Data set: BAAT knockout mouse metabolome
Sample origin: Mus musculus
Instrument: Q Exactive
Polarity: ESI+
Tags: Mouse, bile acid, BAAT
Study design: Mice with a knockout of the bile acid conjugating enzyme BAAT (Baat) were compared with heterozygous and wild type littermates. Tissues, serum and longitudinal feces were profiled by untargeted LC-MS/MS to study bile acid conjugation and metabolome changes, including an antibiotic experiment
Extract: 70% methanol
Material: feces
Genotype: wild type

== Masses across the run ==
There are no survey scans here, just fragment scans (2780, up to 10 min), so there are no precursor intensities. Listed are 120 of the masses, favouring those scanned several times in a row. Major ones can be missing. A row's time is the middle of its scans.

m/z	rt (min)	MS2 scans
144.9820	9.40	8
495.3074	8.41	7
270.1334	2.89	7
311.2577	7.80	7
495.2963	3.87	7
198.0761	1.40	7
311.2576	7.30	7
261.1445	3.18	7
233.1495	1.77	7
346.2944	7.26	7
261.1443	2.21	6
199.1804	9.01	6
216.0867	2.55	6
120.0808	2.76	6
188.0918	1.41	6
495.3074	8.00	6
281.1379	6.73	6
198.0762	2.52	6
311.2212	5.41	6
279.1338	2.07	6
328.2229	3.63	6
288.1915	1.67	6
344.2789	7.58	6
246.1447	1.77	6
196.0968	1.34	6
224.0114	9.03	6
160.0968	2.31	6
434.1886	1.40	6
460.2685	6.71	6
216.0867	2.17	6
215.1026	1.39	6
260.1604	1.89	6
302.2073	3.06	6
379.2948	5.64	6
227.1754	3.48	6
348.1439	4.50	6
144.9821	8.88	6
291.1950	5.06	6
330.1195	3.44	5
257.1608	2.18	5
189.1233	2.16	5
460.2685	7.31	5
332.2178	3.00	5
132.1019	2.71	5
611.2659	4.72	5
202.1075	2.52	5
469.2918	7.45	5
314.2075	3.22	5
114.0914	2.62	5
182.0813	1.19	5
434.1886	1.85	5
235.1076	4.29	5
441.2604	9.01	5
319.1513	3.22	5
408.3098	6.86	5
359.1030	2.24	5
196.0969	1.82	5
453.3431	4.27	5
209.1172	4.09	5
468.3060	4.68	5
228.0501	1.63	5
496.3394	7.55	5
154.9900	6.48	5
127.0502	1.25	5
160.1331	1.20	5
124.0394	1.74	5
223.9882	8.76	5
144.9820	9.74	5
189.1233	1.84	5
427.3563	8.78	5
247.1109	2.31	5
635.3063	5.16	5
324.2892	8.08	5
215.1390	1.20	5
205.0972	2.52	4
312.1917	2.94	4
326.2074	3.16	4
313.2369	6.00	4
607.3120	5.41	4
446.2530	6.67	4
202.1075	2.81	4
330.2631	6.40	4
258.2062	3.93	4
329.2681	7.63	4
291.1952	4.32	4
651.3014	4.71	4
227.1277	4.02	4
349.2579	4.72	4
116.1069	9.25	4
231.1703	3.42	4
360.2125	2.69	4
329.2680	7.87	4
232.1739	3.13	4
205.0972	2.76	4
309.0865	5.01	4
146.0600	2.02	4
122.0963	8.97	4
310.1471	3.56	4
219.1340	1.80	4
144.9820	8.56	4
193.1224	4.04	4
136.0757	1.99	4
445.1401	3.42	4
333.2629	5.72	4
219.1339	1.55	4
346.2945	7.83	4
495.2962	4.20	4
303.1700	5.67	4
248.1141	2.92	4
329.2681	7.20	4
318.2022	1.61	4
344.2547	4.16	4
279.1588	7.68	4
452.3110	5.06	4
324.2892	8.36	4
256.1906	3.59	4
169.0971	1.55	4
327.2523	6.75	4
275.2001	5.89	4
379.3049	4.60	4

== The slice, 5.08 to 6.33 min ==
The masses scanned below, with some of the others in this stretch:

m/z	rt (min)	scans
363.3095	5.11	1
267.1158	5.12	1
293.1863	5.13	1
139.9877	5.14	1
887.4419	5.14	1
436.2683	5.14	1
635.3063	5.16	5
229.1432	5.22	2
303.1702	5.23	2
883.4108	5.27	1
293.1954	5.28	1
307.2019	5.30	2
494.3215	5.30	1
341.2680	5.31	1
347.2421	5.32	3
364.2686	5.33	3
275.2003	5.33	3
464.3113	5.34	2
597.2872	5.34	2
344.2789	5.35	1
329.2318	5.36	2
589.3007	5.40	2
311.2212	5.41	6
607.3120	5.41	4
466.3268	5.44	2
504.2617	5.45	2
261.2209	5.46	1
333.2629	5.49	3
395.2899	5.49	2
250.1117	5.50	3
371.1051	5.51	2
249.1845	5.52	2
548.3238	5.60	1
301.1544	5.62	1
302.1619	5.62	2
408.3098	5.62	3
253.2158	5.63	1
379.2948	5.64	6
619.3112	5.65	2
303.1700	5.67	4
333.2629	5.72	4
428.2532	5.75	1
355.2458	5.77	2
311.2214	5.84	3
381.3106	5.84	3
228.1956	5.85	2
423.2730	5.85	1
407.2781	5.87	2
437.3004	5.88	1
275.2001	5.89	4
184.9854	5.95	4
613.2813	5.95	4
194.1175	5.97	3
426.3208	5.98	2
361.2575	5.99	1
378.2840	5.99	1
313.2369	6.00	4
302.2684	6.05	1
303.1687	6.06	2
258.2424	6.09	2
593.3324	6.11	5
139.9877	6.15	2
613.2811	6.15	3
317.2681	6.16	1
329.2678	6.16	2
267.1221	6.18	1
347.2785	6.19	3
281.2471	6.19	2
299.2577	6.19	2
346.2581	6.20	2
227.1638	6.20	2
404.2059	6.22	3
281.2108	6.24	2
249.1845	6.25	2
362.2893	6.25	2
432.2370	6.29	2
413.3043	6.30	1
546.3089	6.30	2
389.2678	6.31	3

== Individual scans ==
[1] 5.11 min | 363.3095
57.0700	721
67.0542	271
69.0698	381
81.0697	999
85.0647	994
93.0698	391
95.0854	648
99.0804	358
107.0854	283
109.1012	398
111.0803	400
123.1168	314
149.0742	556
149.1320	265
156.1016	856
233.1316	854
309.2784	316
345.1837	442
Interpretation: Best ion formula, uncertain: C20H43O5+.
Annotated peaks: 57.0700 C4H9+; 67.0542 C5H7+; 69.0698 C5H9+; 81.0697 C6H9+; 85.0647 C5H9O+; 93.0698 C7H9+; 95.0854 C7H11+; 99.0804 C6H11O+; 107.0854 C8H11+; 109.1012 C8H13+; 111.0803 C7H11O+; 123.1168 C9H15+; 149.1320 C11H17+; 309.2784 C20H37O2+ loss of 3 H2O

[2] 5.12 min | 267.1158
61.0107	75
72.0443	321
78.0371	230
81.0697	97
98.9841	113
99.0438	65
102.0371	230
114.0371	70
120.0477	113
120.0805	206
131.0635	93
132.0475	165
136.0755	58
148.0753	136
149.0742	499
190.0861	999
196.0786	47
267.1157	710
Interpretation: Likely 3-[(2-phenylacetyl)amino]-N-(2-sulfanylethyl)propanamide, O=C(CCNC(=O)Cc1ccccc1)NCCS (C13H18N2O2S, [M+H]+).
Chance of each structure for C13H18N2O2S [M+H]+: 3-[(2-phenylacetyl)amino]-N-(2-sulfanylethyl)propanamide, O=C(CCNC(=O)Cc1ccccc1)NCCS (72%); something else (28%)
Annotated peaks: 61.0107 C2H5S+; 72.0443 C3H6NO+; 78.0371 C2H8NS+; 81.0697 C6H9+; 99.0438 C5H7O2+; 102.0371 C4H8NS+; 114.0371 C5H8NS+; 120.0477 C4H10NOS+; 120.0805 C8H10N+; 131.0635 C5H11N2S+; 132.0475 C5H10NOS+; 136.0755 C8H10NO+; 148.0753 C9H10NO+; 149.0742 C5H13N2OS+; 190.0861 C11H12NO2+ loss of C2H7NS; 196.0786 C10H14NOS+ loss of C3H5NO; 267.1157 C13H19N2O2S+ precursor

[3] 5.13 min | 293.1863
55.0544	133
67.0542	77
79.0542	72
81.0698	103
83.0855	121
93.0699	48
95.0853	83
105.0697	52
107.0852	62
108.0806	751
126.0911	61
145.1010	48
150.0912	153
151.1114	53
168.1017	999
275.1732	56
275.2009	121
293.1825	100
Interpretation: Best ion formula, uncertain: C16H25N2O3+. A better scan would help confirm this.
Annotated peaks: 55.0544 C4H7+; 67.0542 C5H7+; 79.0542 C6H7+; 81.0698 C6H9+; 83.0855 C6H11+; 93.0699 C7H9+; 95.0853 C7H11+; 105.0697 C8H9+; 107.0852 C8H11+; 108.0806 C7H10N+; 126.0911 C7H12NO+; 145.1010 C11H13+; 150.0912 C9H12NO+; 151.1114 C10H15O+; 168.1017 C9H14NO2+; 293.1825 C16H25N2O3+ precursor

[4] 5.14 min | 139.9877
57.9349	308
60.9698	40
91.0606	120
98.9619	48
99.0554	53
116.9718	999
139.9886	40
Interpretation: Likely inorganic or metal-containing ion. A better scan would help confirm this.

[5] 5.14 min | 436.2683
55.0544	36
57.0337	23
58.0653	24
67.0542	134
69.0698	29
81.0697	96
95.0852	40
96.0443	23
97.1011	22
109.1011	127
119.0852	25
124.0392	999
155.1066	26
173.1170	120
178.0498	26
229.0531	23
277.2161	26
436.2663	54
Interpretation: Best ion formula, uncertain: C24H38NO6+. The call may need more than this one scan.
Annotated peaks: 67.0542 C5H7+; 81.0697 C6H9+; 95.0852 C7H11+; 109.1011 C8H13+; 173.1170 C9H17O3+; 436.2663 C24H38NO6+ precursor

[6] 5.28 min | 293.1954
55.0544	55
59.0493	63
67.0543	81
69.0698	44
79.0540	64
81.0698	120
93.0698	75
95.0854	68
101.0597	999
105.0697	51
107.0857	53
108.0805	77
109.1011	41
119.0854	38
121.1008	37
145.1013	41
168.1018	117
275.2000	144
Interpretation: Best ion formula, uncertain: C14H29O6+.
Annotated peaks: 55.0544 C4H7+; 59.0493 C3H7O+; 67.0543 C5H7+; 69.0698 C5H9+; 79.0540 C6H7+; 81.0698 C6H9+; 93.0698 C7H9+; 95.0854 C7H11+; 101.0597 C5H9O2+; 105.0697 C8H9+; 107.0857 C8H11+; 109.1011 C8H13+; 145.1013 C11H13+

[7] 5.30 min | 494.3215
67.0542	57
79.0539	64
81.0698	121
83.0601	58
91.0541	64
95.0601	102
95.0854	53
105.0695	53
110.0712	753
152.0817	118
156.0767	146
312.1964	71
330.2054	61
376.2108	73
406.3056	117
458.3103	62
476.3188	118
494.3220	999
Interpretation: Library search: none. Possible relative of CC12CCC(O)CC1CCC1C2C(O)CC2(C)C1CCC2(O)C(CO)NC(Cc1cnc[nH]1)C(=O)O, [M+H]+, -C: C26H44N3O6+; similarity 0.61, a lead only. Tentative formulas, best first: C26H44N3O6+, score 0.81. The first would be C26H43N3O6 as [M+H]+. Assuming C26H44N3O6+: peaks explained: 406.3056 C23H40N3O3+, 376.2108 C21H30NO5+, 330.2054 C20H28NO3+, 156.0767 C6H10N3O2+, 152.0817 C7H10N3O+, 110.0712 C5H8N3+, 105.0695 C8H9+, 95.0854 C7H11+, 95.0601 C5H7N2+, 91.0541 C7H7+, 83.0601 C4H7N2+, 81.0698 C6H9+, 79.0539 C6H7+, 67.0542 C5H7+.

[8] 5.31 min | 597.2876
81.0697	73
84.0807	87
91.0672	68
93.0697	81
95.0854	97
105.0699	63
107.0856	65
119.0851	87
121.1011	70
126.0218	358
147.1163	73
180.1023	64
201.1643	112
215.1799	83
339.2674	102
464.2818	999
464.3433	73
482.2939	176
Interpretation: Composition C26H49N2O9S2+; not identified further.

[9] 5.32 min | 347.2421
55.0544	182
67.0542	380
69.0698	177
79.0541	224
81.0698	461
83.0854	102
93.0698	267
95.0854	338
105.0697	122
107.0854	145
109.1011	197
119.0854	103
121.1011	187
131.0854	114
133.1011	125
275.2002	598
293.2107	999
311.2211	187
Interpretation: C18H35O6+; most likely C18H34O6 as [M+H]+. No structure assigned.
Annotated peaks: 55.0544 C4H7+; 67.0542 C5H7+; 69.0698 C5H9+; 79.0541 C6H7+; 81.0698 C6H9+; 83.0854 C6H11+; 93.0698 C7H9+; 95.0854 C7H11+; 105.0697 C8H9+; 107.0854 C8H11+; 109.1011 C8H13+; 119.0854 C9H11+; 121.1011 C9H13+; 131.0854 C10H11+; 133.1011 C10H13+; 275.2002 C18H27O2+; 293.2107 C18H29O3+ loss of 3 H2O; 311.2211 C18H31O4+ loss of 2 H2O

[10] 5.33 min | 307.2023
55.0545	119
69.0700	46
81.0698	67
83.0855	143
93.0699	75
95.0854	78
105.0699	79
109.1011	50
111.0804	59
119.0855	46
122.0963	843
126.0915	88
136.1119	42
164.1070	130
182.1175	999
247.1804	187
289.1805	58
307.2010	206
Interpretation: Best ion formula, uncertain: C17H27N2O3+.
Annotated peaks: 55.0545 C4H7+; 69.0700 C5H9+; 81.0698 C6H9+; 83.0855 C6H11+; 93.0699 C7H9+; 95.0854 C7H11+; 105.0699 C8H9+; 109.1011 C8H13+; 111.0804 C7H11O+; 119.0855 C9H11+; 122.0963 C8H12N+; 126.0915 C7H12NO+; 136.1119 C9H14N+; 164.1070 C10H14NO+; 182.1175 C10H16NO2+; 247.1804 C15H23N2O+ loss of C2H4O2; 307.2010 C17H27N2O3+ precursor

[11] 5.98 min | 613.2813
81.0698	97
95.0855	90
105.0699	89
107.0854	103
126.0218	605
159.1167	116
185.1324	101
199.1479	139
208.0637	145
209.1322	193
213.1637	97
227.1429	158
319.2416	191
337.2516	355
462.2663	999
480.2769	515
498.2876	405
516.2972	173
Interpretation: Composition C26H49N2O10S2+; not identified further. Likely class: Steroids and steroid derivatives.
Annotated peaks: 81.0698 C6H9+; 95.0855 C7H11+; 105.0699 C8H9+; 107.0854 C8H11+; 126.0218 C2H8NO3S+; 159.1167 C12H15+; 185.1324 C14H17+; 199.1479 C15H19+; 208.0637 C7H14NO4S+; 213.1637 C16H21+; 227.1429 C16H19O+; 516.2972 C26H46NO7S+ loss of H3NO3S

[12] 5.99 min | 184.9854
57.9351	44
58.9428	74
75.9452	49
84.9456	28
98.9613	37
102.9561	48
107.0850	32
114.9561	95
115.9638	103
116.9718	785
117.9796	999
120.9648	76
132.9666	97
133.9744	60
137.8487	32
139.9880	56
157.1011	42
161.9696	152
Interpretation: Likely inorganic or metal-containing ion.

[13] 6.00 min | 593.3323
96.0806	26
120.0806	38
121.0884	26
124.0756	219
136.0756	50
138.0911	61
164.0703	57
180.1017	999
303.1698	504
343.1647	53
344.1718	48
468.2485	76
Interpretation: Likely Urobilinogen, CCC1=C(C)C(Cc2[nH]c(Cc3[nH]c(CC4NC(=O)C(C)=C4CC)c(C)c3CCC(=O)O)c(CCC(=O)O)c2C)NC1=O (C33H44N4O6, [M+H]+).
Chance of each structure for C33H44N4O6 [M+H]+: Urobilinogen, CCC1=C(C)C(Cc2[nH]c(Cc3[nH]c(CC4NC(=O)C(C)=C4CC)c(C)c3CCC(=O)O)c(CCC(=O)O)c2C)NC1=O (71%); CCC1=C(C)C(Cc2[nH]c(Cc3[nH]c(CC4NC(=O)C(CC)=C4C)c(C)c3CCC(=O)O)c(CCC(=O)O)c2C)NC1=O (6%); something else (23%)
Annotated peaks: 124.0756 C7H10NO+; 136.0756 C8H10NO+; 138.0911 C8H12NO+; 164.0703 C9H10NO2+; 180.1017 C10H14NO2+; 303.1698 C17H23N2O3+; 343.1647 C19H23N2O4+; 468.2485 C26H34N3O5+

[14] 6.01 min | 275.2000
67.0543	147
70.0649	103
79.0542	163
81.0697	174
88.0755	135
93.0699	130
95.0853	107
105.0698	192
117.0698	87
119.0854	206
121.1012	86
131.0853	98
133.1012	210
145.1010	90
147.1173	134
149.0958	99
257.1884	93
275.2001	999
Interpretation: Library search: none. No confident formula. Mass differences fit H2O to 257.1884. Low-mass fragments fit 149.0958 C10H13O+, 147.1173 C11H15+, 145.1010 C11H13+, 133.1012 C10H13+, 131.0853 C10H11+, 121.1012 C9H13+, 119.0854 C9H11+, 117.0698 C9H9+, 105.0698 C8H9+, 95.0853 C7H11+, 93.0699 C7H9+, 81.0697 C6H9+, 79.0542 C6H7+, 70.0649 C4H8N+, 67.0543 C5H7+.

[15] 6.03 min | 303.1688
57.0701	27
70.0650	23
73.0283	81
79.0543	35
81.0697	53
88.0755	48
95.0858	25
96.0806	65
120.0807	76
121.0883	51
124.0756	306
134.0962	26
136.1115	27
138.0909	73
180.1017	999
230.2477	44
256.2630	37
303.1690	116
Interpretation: C17H23N2O3+; most likely C17H22N2O3 as [M+H]+. No structure assigned.
Annotated peaks: 73.0283 C3H5O2+; 81.0697 C6H9+; 88.0755 C4H10NO+; 96.0806 C6H10N+; 120.0807 C8H10N+; 124.0756 C7H10NO+; 138.0909 C8H12NO+; 180.1017 C10H14NO2+; 303.1690 C17H23N2O3+ precursor

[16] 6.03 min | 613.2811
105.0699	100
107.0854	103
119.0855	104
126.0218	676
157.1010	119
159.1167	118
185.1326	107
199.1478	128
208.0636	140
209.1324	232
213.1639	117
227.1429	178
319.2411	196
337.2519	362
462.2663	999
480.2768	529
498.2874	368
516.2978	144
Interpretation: Composition C26H49N2O10S2+; not identified further.
Annotated peaks: 105.0699 C8H9+; 107.0854 C8H11+; 119.0855 C9H11+; 126.0218 C2H8NO3S+; 157.1010 C12H13+; 159.1167 C12H15+; 185.1326 C14H17+; 199.1478 C15H19+; 208.0636 C7H14NO4S+; 213.1639 C16H21+; 227.1429 C16H19O+; 516.2978 C26H46NO7S+ loss of H3NO3S

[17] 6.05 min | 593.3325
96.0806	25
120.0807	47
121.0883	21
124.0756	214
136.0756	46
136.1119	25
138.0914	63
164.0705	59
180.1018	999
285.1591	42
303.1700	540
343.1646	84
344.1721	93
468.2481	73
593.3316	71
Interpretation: Likely Urobilinogen, CCC1=C(C)C(Cc2[nH]c(Cc3[nH]c(CC4NC(=O)C(C)=C4CC)c(C)c3CCC(=O)O)c(CCC(=O)O)c2C)NC1=O (C33H44N4O6, [M+H]+). Likely class: Tetrapyrroles and derivatives.
Chance of each structure for C33H44N4O6 [M+H]+: Urobilinogen, CCC1=C(C)C(Cc2[nH]c(Cc3[nH]c(CC4NC(=O)C(C)=C4CC)c(C)c3CCC(=O)O)c(CCC(=O)O)c2C)NC1=O (71%); CCC1=C(C)C(Cc2[nH]c(Cc3[nH]c(CC4NC(=O)C(CC)=C4C)c(C)c3CCC(=O)O)c(CCC(=O)O)c2C)NC1=O (6%); something else (23%)
Annotated peaks: 120.0807 C8H10N+; 124.0756 C7H10NO+; 136.0756 C8H10NO+; 138.0914 C8H12NO+; 164.0705 C9H10NO2+; 180.1018 C10H14NO2+; 285.1591 C17H21N2O2+; 303.1700 C17H23N2O3+; 343.1646 C19H23N2O4+; 468.2481 C26H34N3O5+; 593.3316 C33H45N4O6+ precursor

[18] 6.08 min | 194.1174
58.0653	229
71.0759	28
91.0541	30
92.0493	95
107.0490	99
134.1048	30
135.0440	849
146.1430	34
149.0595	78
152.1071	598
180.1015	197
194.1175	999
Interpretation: C11H16NO2+; most likely C11H15NO2 as [M+H]+. No structure assigned.
Annotated peaks: 58.0653 C3H8N+; 92.0493 C6H6N+; 107.0490 C7H7O+ loss of C4H9NO; 135.0440 C8H7O2+ loss of C3H9N; 149.0595 C9H9O2+ loss of C2H7N; 152.1071 C9H14NO+ loss of C2H2O; 180.1015 C10H14NO2+ loss of CH2; 194.1175 C11H16NO2+ precursor

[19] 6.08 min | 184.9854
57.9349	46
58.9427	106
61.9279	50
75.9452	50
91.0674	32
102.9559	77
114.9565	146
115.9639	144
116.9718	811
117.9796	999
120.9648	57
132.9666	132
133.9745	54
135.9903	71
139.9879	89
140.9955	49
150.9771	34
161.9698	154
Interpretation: Likely inorganic or metal-containing ion.

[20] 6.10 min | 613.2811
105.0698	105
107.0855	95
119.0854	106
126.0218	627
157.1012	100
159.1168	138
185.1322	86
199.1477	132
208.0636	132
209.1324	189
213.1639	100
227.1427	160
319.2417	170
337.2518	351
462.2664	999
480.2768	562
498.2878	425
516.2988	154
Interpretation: Composition C26H49N2O10S2+; not identified further. Likely class: Steroids and steroid derivatives.
Annotated peaks: 105.0698 C8H9+; 107.0855 C8H11+; 119.0854 C9H11+; 126.0218 C2H8NO3S+; 157.1012 C12H13+; 159.1168 C12H15+; 185.1322 C14H17+; 199.1477 C15H19+; 208.0636 C7H14NO4S+; 213.1639 C16H21+; 227.1427 C16H19O+; 516.2988 C26H46NO7S+ loss of H3NO3S

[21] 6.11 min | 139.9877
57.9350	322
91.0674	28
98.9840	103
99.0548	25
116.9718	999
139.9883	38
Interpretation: Likely inorganic or metal-containing ion.

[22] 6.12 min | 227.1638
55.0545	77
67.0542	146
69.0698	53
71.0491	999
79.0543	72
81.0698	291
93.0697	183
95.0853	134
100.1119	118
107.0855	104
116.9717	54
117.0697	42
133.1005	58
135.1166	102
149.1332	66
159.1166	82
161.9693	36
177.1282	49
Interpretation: A weak lead: FA 12:2;O methyl ester, C13H22O3, [M+H]+.
Annotated peaks: 55.0545 C4H7+; 67.0542 C5H7+; 69.0698 C5H9+; 71.0491 C4H7O+; 79.0543 C6H7+; 81.0698 C6H9+; 93.0697 C7H9+; 95.0853 C7H11+; 107.0855 C8H11+; 117.0697 C9H9+; 133.1005 C10H13+; 135.1166 C10H15+ loss of C3H8O3; 149.1332 C11H17+ loss of C2H6O3; 159.1166 C12H15+; 177.1282 C12H17O+

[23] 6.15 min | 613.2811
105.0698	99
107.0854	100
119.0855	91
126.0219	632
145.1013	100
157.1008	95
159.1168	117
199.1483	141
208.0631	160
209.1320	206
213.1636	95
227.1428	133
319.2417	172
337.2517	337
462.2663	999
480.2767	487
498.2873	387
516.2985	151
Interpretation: Composition C26H49N2O10S2+; not identified further. Likely class: Steroids and steroid derivatives.
Annotated peaks: 105.0698 C8H9+; 107.0854 C8H11+; 119.0855 C9H11+; 126.0219 C2H8NO3S+; 145.1013 C11H13+; 157.1008 C12H13+; 159.1168 C12H15+; 199.1483 C15H19+; 208.0631 C7H14NO4S+; 213.1636 C16H21+; 227.1428 C16H19O+; 516.2985 C26H46NO7S+ loss of H3NO3S

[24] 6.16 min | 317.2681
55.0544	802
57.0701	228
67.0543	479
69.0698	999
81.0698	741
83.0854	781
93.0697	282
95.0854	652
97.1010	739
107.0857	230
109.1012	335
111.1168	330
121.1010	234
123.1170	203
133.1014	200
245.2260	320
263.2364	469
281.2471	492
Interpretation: Formula C18H36O4, ion [M+H]+. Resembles 9,10-Dihydroxystearic acid (CCCCCCCCC(O)C(O)CCCCCCCC(=O)O) but not peak for peak; possibly an isomer. In shorthand, FA 18:0;O2. Chain isomers are possible.
Annotated peaks: 55.0544 C4H7+; 57.0701 C4H9+; 67.0543 C5H7+; 69.0698 C5H9+; 81.0698 C6H9+; 83.0854 C6H11+; 95.0854 C7H11+; 97.1010 C7H13+; 109.1012 C8H13+; 263.2364 C18H31O+ loss of 3 H2O

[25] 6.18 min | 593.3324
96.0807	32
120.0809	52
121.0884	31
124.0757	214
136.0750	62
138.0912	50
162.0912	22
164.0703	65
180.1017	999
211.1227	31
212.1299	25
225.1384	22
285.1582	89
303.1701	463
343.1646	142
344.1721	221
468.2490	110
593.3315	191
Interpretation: Likely Urobilinogen, CCC1=C(C)C(Cc2[nH]c(Cc3[nH]c(CC4NC(=O)C(C)=C4CC)c(C)c3CCC(=O)O)c(CCC(=O)O)c2C)NC1=O (C33H44N4O6, [M+H]+). Likely class: Tetrapyrroles and derivatives.
Chance of each structure for C33H44N4O6 [M+H]+: Urobilinogen, CCC1=C(C)C(Cc2[nH]c(Cc3[nH]c(CC4NC(=O)C(C)=C4CC)c(C)c3CCC(=O)O)c(CCC(=O)O)c2C)NC1=O (71%); CCC1=C(C)C(Cc2[nH]c(Cc3[nH]c(CC4NC(=O)C(CC)=C4C)c(C)c3CCC(=O)O)c(CCC(=O)O)c2C)NC1=O (6%); something else (23%)
Annotated peaks: 120.0809 C8H10N+; 124.0757 C7H10NO+; 136.0750 C8H10NO+; 138.0912 C8H12NO+; 164.0703 C9H10NO2+; 180.1017 C10H14NO2+; 303.1701 C17H23N2O3+; 343.1646 C19H23N2O4+; 344.1721 C19H24N2O4+•; 468.2490 C26H34N3O5+; 593.3315 C33H45N4O6+ precursor

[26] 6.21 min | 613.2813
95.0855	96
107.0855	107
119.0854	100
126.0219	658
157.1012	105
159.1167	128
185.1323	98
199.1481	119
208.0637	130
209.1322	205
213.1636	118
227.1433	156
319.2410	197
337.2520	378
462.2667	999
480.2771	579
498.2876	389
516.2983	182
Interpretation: Composition C26H49N2O10S2+; not identified further.
Annotated peaks: 95.0855 C7H11+; 107.0855 C8H11+; 119.0854 C9H11+; 126.0219 C2H8NO3S+; 157.1012 C12H13+; 159.1167 C12H15+; 185.1323 C14H17+; 199.1481 C15H19+; 208.0637 C7H14NO4S+; 213.1636 C16H21+; 227.1433 C16H19O+; 516.2983 C26H46NO7S+ loss of H3NO3S

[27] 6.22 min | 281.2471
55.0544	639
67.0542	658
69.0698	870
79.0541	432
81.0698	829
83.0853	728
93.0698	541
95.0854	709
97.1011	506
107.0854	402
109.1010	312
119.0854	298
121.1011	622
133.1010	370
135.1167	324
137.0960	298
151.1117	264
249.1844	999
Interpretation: Appears at about the same time as scan 24, and together they fit one molecule, C18H36O4, as [M+H]+ there and [M+H-2H2O]+ here. So this ion is probably C18H33O2+.
Annotated peaks: 55.0544 C4H7+; 67.0542 C5H7+; 69.0698 C5H9+; 79.0541 C6H7+; 81.0698 C6H9+; 83.0853 C6H11+; 93.0698 C7H9+; 95.0854 C7H11+; 97.1011 C7H13+; 107.0854 C8H11+; 109.1010 C8H13+; 119.0854 C9H11+; 121.1011 C9H13+; 133.1010 C10H13+; 135.1167 C10H15+; 137.0960 C9H13O+; 151.1117 C10H15O+

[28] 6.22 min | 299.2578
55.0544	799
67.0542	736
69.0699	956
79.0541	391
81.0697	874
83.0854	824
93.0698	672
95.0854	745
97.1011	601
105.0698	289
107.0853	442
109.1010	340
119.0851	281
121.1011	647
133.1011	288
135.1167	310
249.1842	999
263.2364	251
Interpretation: Comes out with scan 24, and the two masses fit one molecule, C18H36O4, as [M+H]+ there and [M+H-H2O]+ here. The ion is then C18H35O3+.
Annotated peaks: 55.0544 C4H7+; 67.0542 C5H7+; 69.0699 C5H9+; 79.0541 C6H7+; 81.0697 C6H9+; 83.0854 C6H11+; 93.0698 C7H9+; 95.0854 C7H11+; 97.1011 C7H13+; 105.0698 C8H9+; 107.0853 C8H11+; 109.1010 C8H13+; 119.0851 C9H11+; 121.1011 C9H13+; 133.1011 C10H13+; 135.1167 C10H15+; 263.2364 C18H31O+ loss of 2 H2O

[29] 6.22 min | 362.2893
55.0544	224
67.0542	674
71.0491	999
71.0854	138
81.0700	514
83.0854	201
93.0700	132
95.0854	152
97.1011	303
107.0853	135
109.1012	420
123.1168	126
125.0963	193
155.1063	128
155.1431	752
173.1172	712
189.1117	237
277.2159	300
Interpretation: A weak lead: FA 19:1;O3, C19H36O5, [M+NH4]+.
Annotated peaks: 55.0544 C4H7+; 67.0542 C5H7+; 71.0491 C4H7O+; 71.0854 C5H11+; 81.0700 C6H9+; 83.0854 C6H11+; 93.0700 C7H9+; 95.0854 C7H11+; 97.1011 C7H13+; 107.0853 C8H11+; 109.1012 C8H13+; 123.1168 C9H15+; 125.0963 C8H13O+; 155.1063 C9H15O2+; 155.1431 C10H19O+; 173.1172 C9H17O3+; 189.1117 C9H17O4+; 277.2159 C18H29O2+

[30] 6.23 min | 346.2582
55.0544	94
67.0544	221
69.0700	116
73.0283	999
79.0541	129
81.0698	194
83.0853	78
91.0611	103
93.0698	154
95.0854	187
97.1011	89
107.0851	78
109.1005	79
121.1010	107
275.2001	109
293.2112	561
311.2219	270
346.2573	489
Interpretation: Composition C18H36NO5+; not identified further. A better scan would help confirm this.
Annotated peaks: 55.0544 C4H7+; 67.0544 C5H7+; 69.0700 C5H9+; 73.0283 C3H5O2+; 79.0541 C6H7+; 81.0698 C6H9+; 83.0853 C6H11+; 93.0698 C7H9+; 95.0854 C7H11+; 97.1011 C7H13+; 107.0851 C8H11+; 109.1005 C8H13+; 121.1010 C9H13+; 275.2001 C18H27O2+; 293.2112 C18H29O3+ loss of 2 H2O + NH3; 311.2219 C18H31O4+ loss of H2O + NH3; 346.2573 C18H36NO5+ precursor

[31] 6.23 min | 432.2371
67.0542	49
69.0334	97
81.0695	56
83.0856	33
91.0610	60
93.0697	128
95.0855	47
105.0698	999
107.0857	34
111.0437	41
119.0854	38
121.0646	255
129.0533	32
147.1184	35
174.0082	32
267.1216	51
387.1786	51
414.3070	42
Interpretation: Best ion formula, uncertain: C24H34NO6+.
Annotated peaks: 67.0542 C5H7+; 69.0334 C4H5O+; 81.0695 C6H9+; 93.0697 C7H9+; 95.0855 C7H11+; 105.0698 C8H9+; 111.0437 C6H7O2+; 121.0646 C8H9O+; 267.1216 C14H19O5+; 387.1786 C22H27O6+ loss of C2H7N

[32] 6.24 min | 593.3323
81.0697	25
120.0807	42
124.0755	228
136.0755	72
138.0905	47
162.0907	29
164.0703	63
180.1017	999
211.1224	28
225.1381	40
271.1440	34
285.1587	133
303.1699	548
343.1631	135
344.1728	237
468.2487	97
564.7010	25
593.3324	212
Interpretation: Likely Urobilinogen, CCC1=C(C)C(Cc2[nH]c(Cc3[nH]c(CC4NC(=O)C(C)=C4CC)c(C)c3CCC(=O)O)c(CCC(=O)O)c2C)NC1=O (C33H44N4O6, [M+H]+). Likely class: Tetrapyrroles and derivatives.
Chance of each structure for C33H44N4O6 [M+H]+: Urobilinogen, CCC1=C(C)C(Cc2[nH]c(Cc3[nH]c(CC4NC(=O)C(C)=C4CC)c(C)c3CCC(=O)O)c(CCC(=O)O)c2C)NC1=O (71%); CCC1=C(C)C(Cc2[nH]c(Cc3[nH]c(CC4NC(=O)C(CC)=C4C)c(C)c3CCC(=O)O)c(CCC(=O)O)c2C)NC1=O (6%); something else (23%)
Annotated peaks: 120.0807 C8H10N+; 124.0755 C7H10NO+; 136.0755 C8H10NO+; 138.0905 C8H12NO+; 164.0703 C9H10NO2+; 180.1017 C10H14NO2+; 285.1587 C17H21N2O2+; 303.1699 C17H23N2O3+; 344.1728 C19H24N2O4+•; 468.2487 C26H34N3O5+; 593.3324 C33H45N4O6+ precursor

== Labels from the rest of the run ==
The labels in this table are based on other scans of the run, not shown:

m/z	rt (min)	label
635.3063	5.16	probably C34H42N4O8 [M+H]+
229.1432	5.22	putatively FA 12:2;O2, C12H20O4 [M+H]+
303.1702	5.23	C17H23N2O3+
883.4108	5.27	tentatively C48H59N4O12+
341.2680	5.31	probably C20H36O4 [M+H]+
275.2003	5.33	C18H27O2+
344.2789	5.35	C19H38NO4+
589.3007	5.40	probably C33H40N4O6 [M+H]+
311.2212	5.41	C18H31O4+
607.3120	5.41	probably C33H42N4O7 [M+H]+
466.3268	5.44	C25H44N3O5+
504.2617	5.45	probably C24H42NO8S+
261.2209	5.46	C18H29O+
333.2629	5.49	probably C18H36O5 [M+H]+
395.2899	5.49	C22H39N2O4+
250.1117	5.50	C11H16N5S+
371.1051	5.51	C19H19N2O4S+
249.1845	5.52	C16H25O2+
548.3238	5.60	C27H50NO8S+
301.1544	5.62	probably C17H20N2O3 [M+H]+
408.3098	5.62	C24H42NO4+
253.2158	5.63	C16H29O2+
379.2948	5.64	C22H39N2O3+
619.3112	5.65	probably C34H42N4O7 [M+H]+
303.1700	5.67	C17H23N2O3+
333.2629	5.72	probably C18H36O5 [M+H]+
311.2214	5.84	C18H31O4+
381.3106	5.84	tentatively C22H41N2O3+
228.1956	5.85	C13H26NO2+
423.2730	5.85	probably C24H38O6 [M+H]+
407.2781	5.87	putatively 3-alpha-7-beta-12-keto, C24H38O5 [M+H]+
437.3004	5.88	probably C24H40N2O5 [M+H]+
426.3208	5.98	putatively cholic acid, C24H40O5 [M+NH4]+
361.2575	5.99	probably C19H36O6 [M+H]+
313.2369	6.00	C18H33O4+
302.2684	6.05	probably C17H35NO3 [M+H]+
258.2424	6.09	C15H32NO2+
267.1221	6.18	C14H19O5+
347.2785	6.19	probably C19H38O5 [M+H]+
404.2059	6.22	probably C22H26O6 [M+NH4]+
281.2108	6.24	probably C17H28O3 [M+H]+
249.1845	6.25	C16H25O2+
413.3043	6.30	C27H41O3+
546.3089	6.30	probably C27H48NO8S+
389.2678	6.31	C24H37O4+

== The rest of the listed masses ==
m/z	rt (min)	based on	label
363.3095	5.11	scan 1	tentatively C20H43O5+
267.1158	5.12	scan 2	likely 3-[(2-phenylacetyl)amino]-N-(2-sulfanylethyl)propanamide, C13H18N2O2S [M+H]+
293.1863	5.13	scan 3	tentatively C16H25N2O3+
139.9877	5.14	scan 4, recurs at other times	probably an inorganic or metal-containing ion (perhaps background, or a peak's tail)
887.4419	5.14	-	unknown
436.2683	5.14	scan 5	tentatively C24H38NO6+
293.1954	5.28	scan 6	tentatively C14H29O6+
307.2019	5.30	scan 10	tentatively C17H27N2O3+
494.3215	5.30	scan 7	unknown
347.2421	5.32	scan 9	probably C18H34O6 [M+H]+
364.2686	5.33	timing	probably [M+NH4]+ of the molecule that gives 347.2421 (C18H34O6)
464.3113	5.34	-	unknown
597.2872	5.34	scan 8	probably C26H49N2O9S2+
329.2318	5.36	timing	probably [M+H-H2O]+ of the molecule that gives 347.2421 (C18H34O6)
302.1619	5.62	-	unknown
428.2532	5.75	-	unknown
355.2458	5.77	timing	probably [M+Na]+ of the molecule that gives 333.2629 (C18H36O5)
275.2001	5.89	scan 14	unknown
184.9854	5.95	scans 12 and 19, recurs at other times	probably an inorganic or metal-containing ion (perhaps background, or a peak's tail)
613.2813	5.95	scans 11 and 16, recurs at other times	C26H49N2O10S2+ (perhaps background, or a peak's tail)
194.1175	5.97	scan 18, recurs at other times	probably C11H15NO2 [M+H]+ (perhaps background, or a peak's tail)
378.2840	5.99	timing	probably [M+NH4]+ of the molecule that gives 361.2575 (C19H36O6)
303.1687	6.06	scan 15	probably C17H22N2O3 [M+H]+
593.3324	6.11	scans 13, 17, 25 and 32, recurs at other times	likely Urobilinogen, C33H44N4O6 [M+H]+ (perhaps background, or a peak's tail)
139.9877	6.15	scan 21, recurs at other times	probably an inorganic or metal-containing ion (perhaps background, or a peak's tail)
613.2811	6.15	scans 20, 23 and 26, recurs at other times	C26H49N2O10S2+ (perhaps background, or a peak's tail)
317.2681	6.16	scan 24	tentatively 9,10-Dihydroxystearic acid or an isomer, C18H36O4 [M+H]+
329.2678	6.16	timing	probably [M+H-H2O]+ of the molecule that gives 347.2785 (C19H38O5)
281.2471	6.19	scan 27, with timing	probably [M+H-2H2O]+ of the molecule that gives 317.2681 (tentatively 9,10-Dihydroxystearic acid or an isomer)
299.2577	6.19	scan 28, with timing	probably [M+H-H2O]+ of the molecule that gives 317.2681 (tentatively 9,10-Dihydroxystearic acid or an isomer)
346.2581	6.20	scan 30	probably C18H36NO5+
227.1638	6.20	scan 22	tentatively FA 12:2;O methyl ester, C13H22O3 [M+H]+
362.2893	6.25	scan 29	tentatively FA 19:1;O3, C19H36O5 [M+NH4]+
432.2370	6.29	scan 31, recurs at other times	tentatively C24H34NO6+ (perhaps background, or a peak's tail)

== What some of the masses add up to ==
- At 5.32 min, 3 masses probably come from one molecule, C18H34O6: 347.2421 [M+H]+, 364.2686 [M+NH4]+ and 329.2318 [M+H-H2O]+.
- At 5.72 min, 2 masses probably come from one molecule, C18H36O5: 333.2629 [M+H]+ and 355.2458 [M+Na]+.
- At 5.99 min, 2 masses probably come from one molecule, C19H36O6: 361.2575 [M+H]+ and 378.2840 [M+NH4]+.
- At 6.16 min, 3 masses probably come from one molecule, tentatively 9,10-Dihydroxystearic acid or an isomer (C18H36O4): 317.2681 [M+H]+, 299.2577 [M+H-H2O]+ and 281.2471 [M+H-2H2O]+.
- At 6.19 min, 2 masses probably come from one molecule, C19H38O5: 347.2785 [M+H]+ and 329.2678 [M+H-H2O]+.